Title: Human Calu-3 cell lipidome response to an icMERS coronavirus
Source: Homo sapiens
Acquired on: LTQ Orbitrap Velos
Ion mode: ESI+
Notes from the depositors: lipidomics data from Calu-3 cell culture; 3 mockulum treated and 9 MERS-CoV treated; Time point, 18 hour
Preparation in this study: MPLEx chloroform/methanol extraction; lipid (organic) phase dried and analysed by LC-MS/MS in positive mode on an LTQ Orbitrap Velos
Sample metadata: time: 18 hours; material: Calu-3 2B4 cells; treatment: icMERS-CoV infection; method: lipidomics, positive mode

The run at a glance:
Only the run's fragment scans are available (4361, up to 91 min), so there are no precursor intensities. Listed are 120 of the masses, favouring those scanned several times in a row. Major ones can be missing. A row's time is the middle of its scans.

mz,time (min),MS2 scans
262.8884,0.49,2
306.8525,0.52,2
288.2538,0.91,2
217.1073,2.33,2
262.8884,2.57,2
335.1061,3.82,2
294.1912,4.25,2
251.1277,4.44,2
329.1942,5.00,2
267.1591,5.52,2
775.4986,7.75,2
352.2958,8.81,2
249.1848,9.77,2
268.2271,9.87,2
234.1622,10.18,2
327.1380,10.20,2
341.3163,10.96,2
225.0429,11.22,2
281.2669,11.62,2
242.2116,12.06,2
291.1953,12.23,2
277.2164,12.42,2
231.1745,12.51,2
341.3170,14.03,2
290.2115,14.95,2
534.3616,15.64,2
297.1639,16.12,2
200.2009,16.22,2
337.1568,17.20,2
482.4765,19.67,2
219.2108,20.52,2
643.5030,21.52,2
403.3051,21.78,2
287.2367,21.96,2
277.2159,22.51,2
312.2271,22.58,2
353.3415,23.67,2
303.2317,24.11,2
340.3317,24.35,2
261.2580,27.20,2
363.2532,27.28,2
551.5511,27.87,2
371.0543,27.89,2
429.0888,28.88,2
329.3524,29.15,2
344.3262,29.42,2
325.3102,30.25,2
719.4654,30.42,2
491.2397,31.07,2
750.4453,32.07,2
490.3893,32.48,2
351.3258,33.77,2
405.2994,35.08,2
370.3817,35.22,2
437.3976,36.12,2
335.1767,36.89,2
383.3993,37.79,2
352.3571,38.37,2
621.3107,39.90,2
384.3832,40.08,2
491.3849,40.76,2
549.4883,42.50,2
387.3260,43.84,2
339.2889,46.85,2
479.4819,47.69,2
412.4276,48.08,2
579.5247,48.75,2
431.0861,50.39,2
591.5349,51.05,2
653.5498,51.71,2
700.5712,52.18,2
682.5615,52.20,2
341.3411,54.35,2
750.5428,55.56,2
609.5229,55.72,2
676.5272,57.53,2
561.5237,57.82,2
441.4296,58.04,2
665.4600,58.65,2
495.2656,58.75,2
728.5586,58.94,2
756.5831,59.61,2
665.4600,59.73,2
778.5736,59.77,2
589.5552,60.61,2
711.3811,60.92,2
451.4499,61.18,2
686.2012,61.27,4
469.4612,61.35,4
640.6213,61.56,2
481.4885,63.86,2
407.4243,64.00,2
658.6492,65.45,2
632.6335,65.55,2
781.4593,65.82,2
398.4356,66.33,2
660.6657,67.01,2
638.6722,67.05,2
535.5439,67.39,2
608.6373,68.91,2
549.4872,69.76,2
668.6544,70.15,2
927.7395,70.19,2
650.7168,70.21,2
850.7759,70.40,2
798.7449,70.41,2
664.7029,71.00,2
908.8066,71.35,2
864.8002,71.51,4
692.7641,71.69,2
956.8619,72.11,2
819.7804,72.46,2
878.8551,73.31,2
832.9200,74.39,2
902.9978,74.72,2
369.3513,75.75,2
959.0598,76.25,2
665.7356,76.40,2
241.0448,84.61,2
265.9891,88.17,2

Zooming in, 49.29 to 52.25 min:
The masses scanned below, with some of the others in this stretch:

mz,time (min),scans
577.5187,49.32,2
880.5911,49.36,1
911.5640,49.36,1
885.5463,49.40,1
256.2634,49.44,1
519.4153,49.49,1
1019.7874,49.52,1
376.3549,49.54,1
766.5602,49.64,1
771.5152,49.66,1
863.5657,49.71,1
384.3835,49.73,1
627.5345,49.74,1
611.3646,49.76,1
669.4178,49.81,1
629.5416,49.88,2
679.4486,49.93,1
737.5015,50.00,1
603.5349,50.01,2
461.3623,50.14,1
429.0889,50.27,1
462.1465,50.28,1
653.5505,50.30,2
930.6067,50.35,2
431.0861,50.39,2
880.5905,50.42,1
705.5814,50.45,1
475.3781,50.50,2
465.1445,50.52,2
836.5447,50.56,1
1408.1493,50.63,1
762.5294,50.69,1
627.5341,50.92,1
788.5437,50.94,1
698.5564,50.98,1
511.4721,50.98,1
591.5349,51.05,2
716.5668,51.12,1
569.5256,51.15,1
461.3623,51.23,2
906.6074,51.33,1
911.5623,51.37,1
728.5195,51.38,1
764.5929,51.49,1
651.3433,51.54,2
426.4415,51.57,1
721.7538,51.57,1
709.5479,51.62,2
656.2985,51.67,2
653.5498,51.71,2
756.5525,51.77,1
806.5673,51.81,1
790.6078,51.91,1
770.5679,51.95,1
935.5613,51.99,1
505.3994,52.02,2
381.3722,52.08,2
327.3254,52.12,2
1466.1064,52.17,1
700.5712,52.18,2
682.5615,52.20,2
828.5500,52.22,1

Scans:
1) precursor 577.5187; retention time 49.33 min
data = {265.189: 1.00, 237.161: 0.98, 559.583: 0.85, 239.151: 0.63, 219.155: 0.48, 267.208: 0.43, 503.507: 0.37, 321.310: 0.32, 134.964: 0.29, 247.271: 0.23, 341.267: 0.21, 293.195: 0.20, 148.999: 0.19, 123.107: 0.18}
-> Ion formula C37H69O4+; adduct and structure open. This scan alone may not settle the call.

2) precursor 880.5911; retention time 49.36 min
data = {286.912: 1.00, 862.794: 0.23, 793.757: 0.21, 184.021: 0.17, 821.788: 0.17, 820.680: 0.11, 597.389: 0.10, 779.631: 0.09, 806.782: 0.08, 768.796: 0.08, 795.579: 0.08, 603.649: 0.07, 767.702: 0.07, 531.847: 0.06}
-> Tentative composition C45H87NO13P+. Much of the strong signal is not assigned to this ion.

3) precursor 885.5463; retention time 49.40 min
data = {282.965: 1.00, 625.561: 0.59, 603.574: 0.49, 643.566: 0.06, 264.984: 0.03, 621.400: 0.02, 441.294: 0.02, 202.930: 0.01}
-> Tentative composition C45H83NaO13P+. This scan alone may not settle the call.

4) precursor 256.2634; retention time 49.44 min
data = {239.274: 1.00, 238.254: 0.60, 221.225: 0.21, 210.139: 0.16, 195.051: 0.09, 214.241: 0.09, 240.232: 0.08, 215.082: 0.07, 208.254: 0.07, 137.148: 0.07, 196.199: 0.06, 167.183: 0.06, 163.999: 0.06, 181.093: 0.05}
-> Tentative composition C16H34NO+.

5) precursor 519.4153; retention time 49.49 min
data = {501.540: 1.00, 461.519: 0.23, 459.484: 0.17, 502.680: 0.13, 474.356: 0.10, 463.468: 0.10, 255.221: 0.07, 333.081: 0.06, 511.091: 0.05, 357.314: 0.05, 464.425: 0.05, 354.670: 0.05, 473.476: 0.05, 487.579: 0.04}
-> Tentative composition C31H55N2O4+. This scan alone may not settle the call. Much of the strong signal is not assigned to this ion.

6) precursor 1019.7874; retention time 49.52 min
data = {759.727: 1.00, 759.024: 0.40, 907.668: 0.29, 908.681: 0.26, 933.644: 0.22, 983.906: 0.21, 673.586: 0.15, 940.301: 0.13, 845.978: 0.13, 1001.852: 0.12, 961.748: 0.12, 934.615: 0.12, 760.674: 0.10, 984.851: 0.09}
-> Tentative composition C59H107N2O11+. Another ion of the same compound would help confirm this.

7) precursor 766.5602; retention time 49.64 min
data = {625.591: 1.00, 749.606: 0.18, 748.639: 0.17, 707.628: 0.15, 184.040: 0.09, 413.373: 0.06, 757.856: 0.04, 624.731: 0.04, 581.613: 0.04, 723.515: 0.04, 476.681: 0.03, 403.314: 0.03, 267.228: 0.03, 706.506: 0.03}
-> Tentative composition C40H81NO10P+. Estimated probability 0.56.
Peak assignments: 184.040 = C11H6NO2+

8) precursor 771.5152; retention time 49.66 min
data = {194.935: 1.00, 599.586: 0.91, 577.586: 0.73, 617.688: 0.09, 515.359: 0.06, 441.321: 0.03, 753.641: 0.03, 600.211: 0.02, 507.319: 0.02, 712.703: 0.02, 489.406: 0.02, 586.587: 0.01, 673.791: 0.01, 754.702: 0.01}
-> Tentative composition C42H76O10P+. This scan alone may not settle the call. Much of the strong signal is not assigned to this ion.

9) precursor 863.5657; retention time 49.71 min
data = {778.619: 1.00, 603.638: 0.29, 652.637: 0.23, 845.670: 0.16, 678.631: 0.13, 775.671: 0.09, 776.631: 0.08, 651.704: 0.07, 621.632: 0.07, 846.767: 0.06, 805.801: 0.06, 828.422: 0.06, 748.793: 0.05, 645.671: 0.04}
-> Tentative composition C45H84O13P+. Another ion of the same compound would help confirm this. Much of the strong signal is not assigned to this ion.

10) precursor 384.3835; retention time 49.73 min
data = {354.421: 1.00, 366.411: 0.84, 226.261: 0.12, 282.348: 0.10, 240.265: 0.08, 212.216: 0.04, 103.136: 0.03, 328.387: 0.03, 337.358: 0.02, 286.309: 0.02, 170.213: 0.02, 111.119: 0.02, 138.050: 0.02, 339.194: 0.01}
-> Ion formula C24H50NO2+; adduct and structure open. This scan alone may not settle the call. Much of the strong signal is not assigned to this ion.

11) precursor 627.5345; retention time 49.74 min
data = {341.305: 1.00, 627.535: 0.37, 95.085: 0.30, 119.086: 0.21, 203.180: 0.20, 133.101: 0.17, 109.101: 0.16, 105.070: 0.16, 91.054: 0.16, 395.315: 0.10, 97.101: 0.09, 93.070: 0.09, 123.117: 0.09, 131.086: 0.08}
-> Tentative composition C41H71O4+.
Peak assignments: 627.535 = C41H71O4+ (precursor); 395.315 = C24H43O4+; 341.305 = C21H41O3+; 203.180 = C15H23+; 133.101 = C10H13+; 131.086 = C10H11+; 123.117 = C9H15+; 119.086 = C9H11+; 109.101 = C8H13+; 105.070 = C8H9+; 97.101 = C7H13+; 95.085 = C7H11+; 93.070 = C7H9+; 91.054 = C7H7+

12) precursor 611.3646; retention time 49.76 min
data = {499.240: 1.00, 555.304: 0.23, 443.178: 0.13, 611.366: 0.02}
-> Tentative composition C40H52O3P+. Estimated probability 0.66. Class: Benzene and substituted derivatives.
Peak assignments: 611.366 = C40H52O3P+ (precursor); 555.304 = C36H44O3P+; 499.240 = C32H36O3P+; 443.178 = C28H28O3P+
Ranked candidates for C40H51O3P [M+H]+: CC(C)(C)c1ccc(OP(Oc2ccc(-c3ccccc3)cc2)Oc2ccc(C(C)(C)C)cc2C(C)(C)C)c(C(C)(C)C)c1 (in silico) 0.10; other 0.90

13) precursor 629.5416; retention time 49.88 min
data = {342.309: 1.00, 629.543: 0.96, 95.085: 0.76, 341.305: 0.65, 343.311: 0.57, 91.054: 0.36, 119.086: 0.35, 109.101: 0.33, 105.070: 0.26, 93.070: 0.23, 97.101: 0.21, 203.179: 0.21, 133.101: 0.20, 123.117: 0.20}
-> By mass alone: 133.101 C10H13+, 123.117 C9H15+, 119.086 C9H11+, 109.101 C8H13+, 105.070 C8H9+, 97.101 C7H13+, 95.085 C7H11+, 93.070 C7H9+, 91.054 C7H7+. Commonly read as 91.054 (benzyl or tropylium), though other structures fit.

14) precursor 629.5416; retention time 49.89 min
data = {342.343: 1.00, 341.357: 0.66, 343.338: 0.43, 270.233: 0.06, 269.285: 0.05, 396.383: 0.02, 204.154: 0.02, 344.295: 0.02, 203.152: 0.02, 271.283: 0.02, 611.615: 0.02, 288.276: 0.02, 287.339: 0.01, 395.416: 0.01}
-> Tentative composition C41H71O4+. What was isolated is the M+2 isotope of that ion.

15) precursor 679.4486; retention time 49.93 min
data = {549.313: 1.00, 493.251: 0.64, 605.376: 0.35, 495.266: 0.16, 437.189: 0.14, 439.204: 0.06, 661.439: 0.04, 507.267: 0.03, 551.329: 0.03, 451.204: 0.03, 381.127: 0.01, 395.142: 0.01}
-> Formula candidates: C42H64O5P+, score 0.45; C32H63N4O11+, score 0.09.

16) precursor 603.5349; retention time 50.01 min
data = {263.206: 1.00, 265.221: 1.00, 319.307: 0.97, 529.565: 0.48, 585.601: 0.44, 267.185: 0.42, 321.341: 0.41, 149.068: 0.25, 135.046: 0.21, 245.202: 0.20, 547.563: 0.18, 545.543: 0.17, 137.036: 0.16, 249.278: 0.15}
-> Ion formula C39H71O4+; adduct and structure open. This scan alone may not settle the call.

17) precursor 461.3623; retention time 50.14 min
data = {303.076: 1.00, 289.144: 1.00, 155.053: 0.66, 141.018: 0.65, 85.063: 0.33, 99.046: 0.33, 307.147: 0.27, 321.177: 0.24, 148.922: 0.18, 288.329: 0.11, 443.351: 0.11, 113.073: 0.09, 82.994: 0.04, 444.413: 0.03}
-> Ion formula C29H49O4+; adduct and structure open. This scan alone may not settle the call. Much of the strong signal is not assigned to this ion.

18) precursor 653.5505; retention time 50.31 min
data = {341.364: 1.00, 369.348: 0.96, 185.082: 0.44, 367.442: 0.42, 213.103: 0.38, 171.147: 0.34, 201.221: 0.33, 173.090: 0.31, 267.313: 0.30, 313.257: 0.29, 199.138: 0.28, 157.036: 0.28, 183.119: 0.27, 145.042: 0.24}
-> Ion formula C43H73O4+; adduct and structure open. This scan alone may not settle the call. Much of the strong signal is not assigned to this ion.

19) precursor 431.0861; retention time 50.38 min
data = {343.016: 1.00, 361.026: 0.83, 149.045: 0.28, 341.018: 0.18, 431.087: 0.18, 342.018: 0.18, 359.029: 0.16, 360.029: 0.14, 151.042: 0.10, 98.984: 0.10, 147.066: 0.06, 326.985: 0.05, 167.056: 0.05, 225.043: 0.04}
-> Likely metal adduct ion. Estimated probability 0.54.

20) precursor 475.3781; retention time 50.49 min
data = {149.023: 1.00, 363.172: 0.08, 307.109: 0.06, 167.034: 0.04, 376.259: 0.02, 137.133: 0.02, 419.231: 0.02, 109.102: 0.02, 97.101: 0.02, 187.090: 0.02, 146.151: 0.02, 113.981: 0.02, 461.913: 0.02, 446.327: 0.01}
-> Tentative composition C30H51O4+. This scan alone may not settle the call. Estimated probability 0.73.
Peak assignments: 149.023 = C8H5O3+
Ranked candidates for C30H50O4 [M+H]+: Diundecyl phthalate, CCCCCCCCCCCOC(=O)c1ccccc1C(=O)OCCCCCCCCCCC 0.19; bis(9-methyldecyl) benzene-1,2-dicarboxylate, CC(C)CCCCCCCCOC(=O)c1ccccc1C(=O)OCCCCCCCCC(C)C 0.04; other 0.77

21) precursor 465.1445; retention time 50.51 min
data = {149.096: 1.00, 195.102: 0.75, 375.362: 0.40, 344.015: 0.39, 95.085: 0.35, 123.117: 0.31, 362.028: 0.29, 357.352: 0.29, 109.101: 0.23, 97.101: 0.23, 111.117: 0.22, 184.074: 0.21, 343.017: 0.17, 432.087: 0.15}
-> By mass alone: 149.096 C10H13O+, 123.117 C9H15+, 111.117 C8H15+, 109.101 C8H13+, 97.101 C7H13+, 95.085 C7H11+.

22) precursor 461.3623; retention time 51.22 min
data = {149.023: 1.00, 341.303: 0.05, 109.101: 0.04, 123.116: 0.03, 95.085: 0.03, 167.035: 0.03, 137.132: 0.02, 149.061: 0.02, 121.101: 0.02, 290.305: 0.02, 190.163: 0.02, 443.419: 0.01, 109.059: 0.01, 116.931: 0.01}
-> C29H49O4+; most likely C29H48O4 as [M+H]+. No structure assigned. Estimated probability 0.95.
Peak assignments: 149.023 = C8H5O3+
Ranked candidates for C29H48O4 [M+H]+: 1-O-decyl 2-O-undecyl benzene-1,2-dicarboxylate, CCCCCCCCCCCOC(=O)c1ccccc1C(=O)OCCCCCCCCCC 0.25; CCCCCCCCCCCCCCOC(=O)c1ccccc1C(=O)OC(C(C)C)C(C)C 0.04; 2-O-heptan-2-yl 1-O-tetradecyl benzene-1,2-dicarboxylate, CCCCCCCCCCCCCCOC(=O)c1ccccc1C(=O)OC(C)CCCCC 0.03; 1-O-decyl 2-O-(9-methyldecyl) benzene-1,2-dicarboxylate, CCCCCCCCCCOC(=O)c1ccccc1C(=O)OCCCCCCCCC(C)C 0.03; other 0.65

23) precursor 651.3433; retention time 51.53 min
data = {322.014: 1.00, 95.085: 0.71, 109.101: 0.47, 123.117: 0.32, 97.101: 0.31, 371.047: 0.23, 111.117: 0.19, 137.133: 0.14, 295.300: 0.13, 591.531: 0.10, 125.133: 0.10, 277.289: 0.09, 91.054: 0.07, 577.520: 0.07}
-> By mass alone: 137.133 C10H17+, 125.133 C9H17+, 123.117 C9H15+, 111.117 C8H15+, 109.101 C8H13+, 97.101 C7H13+, 95.085 C7H11+, 91.054 C7H7+. Formula candidates: C40H47N2O6+, score 0.16.

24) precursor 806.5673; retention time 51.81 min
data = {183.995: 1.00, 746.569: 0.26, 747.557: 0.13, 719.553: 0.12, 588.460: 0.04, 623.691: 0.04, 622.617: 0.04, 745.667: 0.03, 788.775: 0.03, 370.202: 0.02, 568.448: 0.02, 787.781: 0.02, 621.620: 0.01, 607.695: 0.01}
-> Likely the lipid PC 38:6 (C46H80NO8P, [M+H]+). Another ion of the same compound would help confirm this. Estimated probability 0.78.
Peak assignments: 747.557 = C44H78NO6P+•

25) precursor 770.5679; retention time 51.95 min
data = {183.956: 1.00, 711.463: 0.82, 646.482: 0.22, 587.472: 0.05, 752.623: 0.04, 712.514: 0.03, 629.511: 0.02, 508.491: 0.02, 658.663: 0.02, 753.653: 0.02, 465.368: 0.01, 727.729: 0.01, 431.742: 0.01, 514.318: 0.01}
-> Tentative composition C43H81NO8P+.
Peak assignments: 646.482 = C35H69NO7P+

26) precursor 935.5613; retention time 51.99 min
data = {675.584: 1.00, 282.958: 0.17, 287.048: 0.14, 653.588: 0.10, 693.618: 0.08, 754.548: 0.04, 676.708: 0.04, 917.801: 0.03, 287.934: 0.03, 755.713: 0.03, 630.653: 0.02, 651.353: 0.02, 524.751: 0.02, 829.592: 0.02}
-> Likely the lipid PI 40:5 (C49H85O13P, [M+Na]+). This scan alone may not settle the call. Estimated probability 0.89.
Peak assignments: 653.588 = C44H77O3+

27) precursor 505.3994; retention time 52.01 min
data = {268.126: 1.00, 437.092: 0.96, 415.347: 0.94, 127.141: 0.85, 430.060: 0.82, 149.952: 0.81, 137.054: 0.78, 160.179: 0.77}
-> Tentative composition C30H53N2O4+. This scan alone may not settle the call.

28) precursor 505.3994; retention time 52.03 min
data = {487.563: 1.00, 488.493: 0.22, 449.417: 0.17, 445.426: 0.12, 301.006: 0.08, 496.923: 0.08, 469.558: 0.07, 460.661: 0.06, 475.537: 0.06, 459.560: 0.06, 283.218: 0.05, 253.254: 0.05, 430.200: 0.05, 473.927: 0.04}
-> Tentative composition C30H53N2O4+. This scan alone may not settle the call.

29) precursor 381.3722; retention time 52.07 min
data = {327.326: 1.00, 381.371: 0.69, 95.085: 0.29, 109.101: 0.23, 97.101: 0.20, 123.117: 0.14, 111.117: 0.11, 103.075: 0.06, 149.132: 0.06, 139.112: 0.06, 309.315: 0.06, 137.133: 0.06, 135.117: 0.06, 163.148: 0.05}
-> Ion formula C25H49O2+; adduct and structure open. Estimated probability 0.93.
Peak assignments: 381.371 = C25H49O2+ (precursor); 327.326 = C21H43O2+; 309.315 = C21H41O+; 163.148 = C12H19+; 149.132 = C11H17+; 139.112 = C9H15O+; 137.133 = C10H17+; 135.117 = C10H15+; 123.117 = C9H15+; 111.117 = C8H15+; 109.101 = C8H13+; 103.075 = C5H11O2+; 97.101 = C7H13+; 95.085 = C7H11+
Ranked candidates for C25H50O3 [M+H-H2O]+: 2-hydroxybutyl henicosanoate, CCCCCCCCCCCCCCCCCCCCC(=O)OCC(O)CC 0.09; other 0.91

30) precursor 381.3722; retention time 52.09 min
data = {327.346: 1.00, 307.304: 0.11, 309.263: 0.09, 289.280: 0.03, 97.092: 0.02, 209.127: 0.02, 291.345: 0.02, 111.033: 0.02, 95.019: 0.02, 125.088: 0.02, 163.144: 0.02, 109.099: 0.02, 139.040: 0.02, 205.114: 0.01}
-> Ion formula C25H49O2+; adduct and structure open. This scan alone may not settle the call.

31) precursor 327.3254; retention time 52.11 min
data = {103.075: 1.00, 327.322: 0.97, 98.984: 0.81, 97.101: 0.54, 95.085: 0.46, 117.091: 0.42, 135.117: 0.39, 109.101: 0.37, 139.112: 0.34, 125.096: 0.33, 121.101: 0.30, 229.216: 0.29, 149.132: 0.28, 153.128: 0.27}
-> Ion formula C21H43O2+; adduct and structure open. Estimated probability 1.00.
Peak assignments: 229.216 = C14H29O2+; 153.128 = C10H17O+; 149.132 = C11H17+; 139.112 = C9H15O+; 135.117 = C10H15+; 125.096 = C8H13O+; 121.101 = C9H13+; 117.091 = C6H13O2+; 109.101 = C8H13+; 103.075 = C5H11O2+; 97.101 = C7H13+; 95.085 = C7H11+

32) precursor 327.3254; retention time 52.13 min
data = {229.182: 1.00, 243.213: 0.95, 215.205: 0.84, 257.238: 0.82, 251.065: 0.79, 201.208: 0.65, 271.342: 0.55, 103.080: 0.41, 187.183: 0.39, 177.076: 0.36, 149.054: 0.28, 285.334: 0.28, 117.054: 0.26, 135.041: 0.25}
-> Ion formula C21H43O2+; adduct and structure open. This scan alone may not settle the call. Much of the strong signal is not assigned to this ion.

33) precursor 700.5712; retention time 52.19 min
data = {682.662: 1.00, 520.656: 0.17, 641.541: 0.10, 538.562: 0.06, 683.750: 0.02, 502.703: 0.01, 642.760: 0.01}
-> Ion formula C40H78NO8+; adduct and structure open. This scan alone may not settle the call. Much of the strong signal is not assigned to this ion.

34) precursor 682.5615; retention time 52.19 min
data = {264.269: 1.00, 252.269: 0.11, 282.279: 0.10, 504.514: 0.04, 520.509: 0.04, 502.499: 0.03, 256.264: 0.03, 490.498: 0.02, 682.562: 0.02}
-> Likely the lipid HexCer 34:1;O2 (C40H77NO8, [M+H-H2O]+). Estimated probability 0.81.
Peak assignments: 682.562 = C40H76NO7+ (precursor); 520.509 = C34H66NO2+; 504.514 = C34H66NO+; 282.279 = C18H36NO+; 264.269 = C18H34N+; 252.269 = C17H34N+

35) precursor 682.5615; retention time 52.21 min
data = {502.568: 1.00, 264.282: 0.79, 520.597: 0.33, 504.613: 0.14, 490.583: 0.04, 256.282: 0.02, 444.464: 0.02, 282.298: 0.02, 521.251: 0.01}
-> Ion formula C40H76NO7+; adduct and structure open. This scan alone may not settle the call.

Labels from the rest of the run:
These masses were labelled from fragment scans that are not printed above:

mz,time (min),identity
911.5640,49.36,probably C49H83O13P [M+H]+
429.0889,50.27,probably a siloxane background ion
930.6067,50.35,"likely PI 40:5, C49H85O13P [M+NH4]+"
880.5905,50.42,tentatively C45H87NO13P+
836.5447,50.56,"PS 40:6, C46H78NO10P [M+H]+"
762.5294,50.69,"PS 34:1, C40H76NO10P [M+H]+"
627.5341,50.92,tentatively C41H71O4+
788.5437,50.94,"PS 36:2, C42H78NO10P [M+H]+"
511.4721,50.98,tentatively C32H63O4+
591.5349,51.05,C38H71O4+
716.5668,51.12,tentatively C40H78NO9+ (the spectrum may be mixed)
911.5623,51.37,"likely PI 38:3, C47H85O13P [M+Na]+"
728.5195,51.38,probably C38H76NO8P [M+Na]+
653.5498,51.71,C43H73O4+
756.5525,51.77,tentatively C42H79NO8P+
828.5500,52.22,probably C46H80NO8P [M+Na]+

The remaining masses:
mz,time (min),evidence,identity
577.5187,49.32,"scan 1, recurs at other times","probably C37H69O4+ (perhaps background, or a peak's tail)"
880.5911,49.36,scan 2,tentatively C45H87NO13P+ (the spectrum may be mixed)
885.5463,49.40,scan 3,tentatively C45H83NaO13P+
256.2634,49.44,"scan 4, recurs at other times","tentatively C16H34NO+ (perhaps background, or a peak's tail)"
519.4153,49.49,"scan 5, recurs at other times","tentatively C31H55N2O4+ (the spectrum may be mixed) (perhaps background, or a peak's tail)"
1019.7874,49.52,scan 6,tentatively C59H107N2O11+
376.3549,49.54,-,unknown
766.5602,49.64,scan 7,tentatively C40H81NO10P+
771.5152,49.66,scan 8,tentatively C42H76O10P+ (the spectrum may be mixed)
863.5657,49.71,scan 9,tentatively C45H84O13P+ (the spectrum may be mixed)
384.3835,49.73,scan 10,probably C24H50NO2+ (the spectrum may be mixed)
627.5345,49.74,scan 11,tentatively C41H71O4+
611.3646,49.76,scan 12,tentatively C40H52O3P+
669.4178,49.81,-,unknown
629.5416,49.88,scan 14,perhaps an isotope peak of C41H71O4+
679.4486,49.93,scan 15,unknown
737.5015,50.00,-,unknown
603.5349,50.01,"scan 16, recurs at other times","probably C39H71O4+ (perhaps background, or a peak's tail)"
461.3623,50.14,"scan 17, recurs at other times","probably C29H49O4+ (the spectrum may be mixed) (perhaps background, or a peak's tail)"
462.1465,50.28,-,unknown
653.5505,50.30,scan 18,probably C43H73O4+ (the spectrum may be mixed)
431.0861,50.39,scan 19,probably a metal adduct ion
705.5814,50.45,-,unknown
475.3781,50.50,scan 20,tentatively C30H51O4+
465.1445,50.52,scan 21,unknown
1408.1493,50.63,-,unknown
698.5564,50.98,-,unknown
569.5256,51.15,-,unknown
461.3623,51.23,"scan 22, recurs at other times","probably C29H48O4 [M+H]+ (perhaps background, or a peak's tail)"
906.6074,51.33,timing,probably [M+NH4]+ of the molecule that gives 911.5623 (likely PI 38:3)
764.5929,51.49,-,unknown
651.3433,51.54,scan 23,unknown
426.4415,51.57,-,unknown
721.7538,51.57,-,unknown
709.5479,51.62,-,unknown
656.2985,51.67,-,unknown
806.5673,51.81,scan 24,"likely PC 38:6, C46H80NO8P [M+H]+"
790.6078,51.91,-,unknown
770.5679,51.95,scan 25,tentatively C43H81NO8P+
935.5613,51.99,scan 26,"likely PI 40:5, C49H85O13P [M+Na]+"
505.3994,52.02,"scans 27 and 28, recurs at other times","tentatively C30H53N2O4+ (perhaps background, or a peak's tail)"
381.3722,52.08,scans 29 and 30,C25H49O2+
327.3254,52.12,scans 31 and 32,C21H43O2+
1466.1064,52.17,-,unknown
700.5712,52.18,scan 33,probably C40H78NO8+ (the spectrum may be mixed)
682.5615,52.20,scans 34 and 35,"likely HexCer 34:1;O2, C40H77NO8 [M+H-H2O]+"

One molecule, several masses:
- At 51.37 min, 2 masses probably come from one molecule, likely PI 38:3 (C47H85O13P): 911.5623 [M+Na]+ and 906.6074 [M+NH4]+.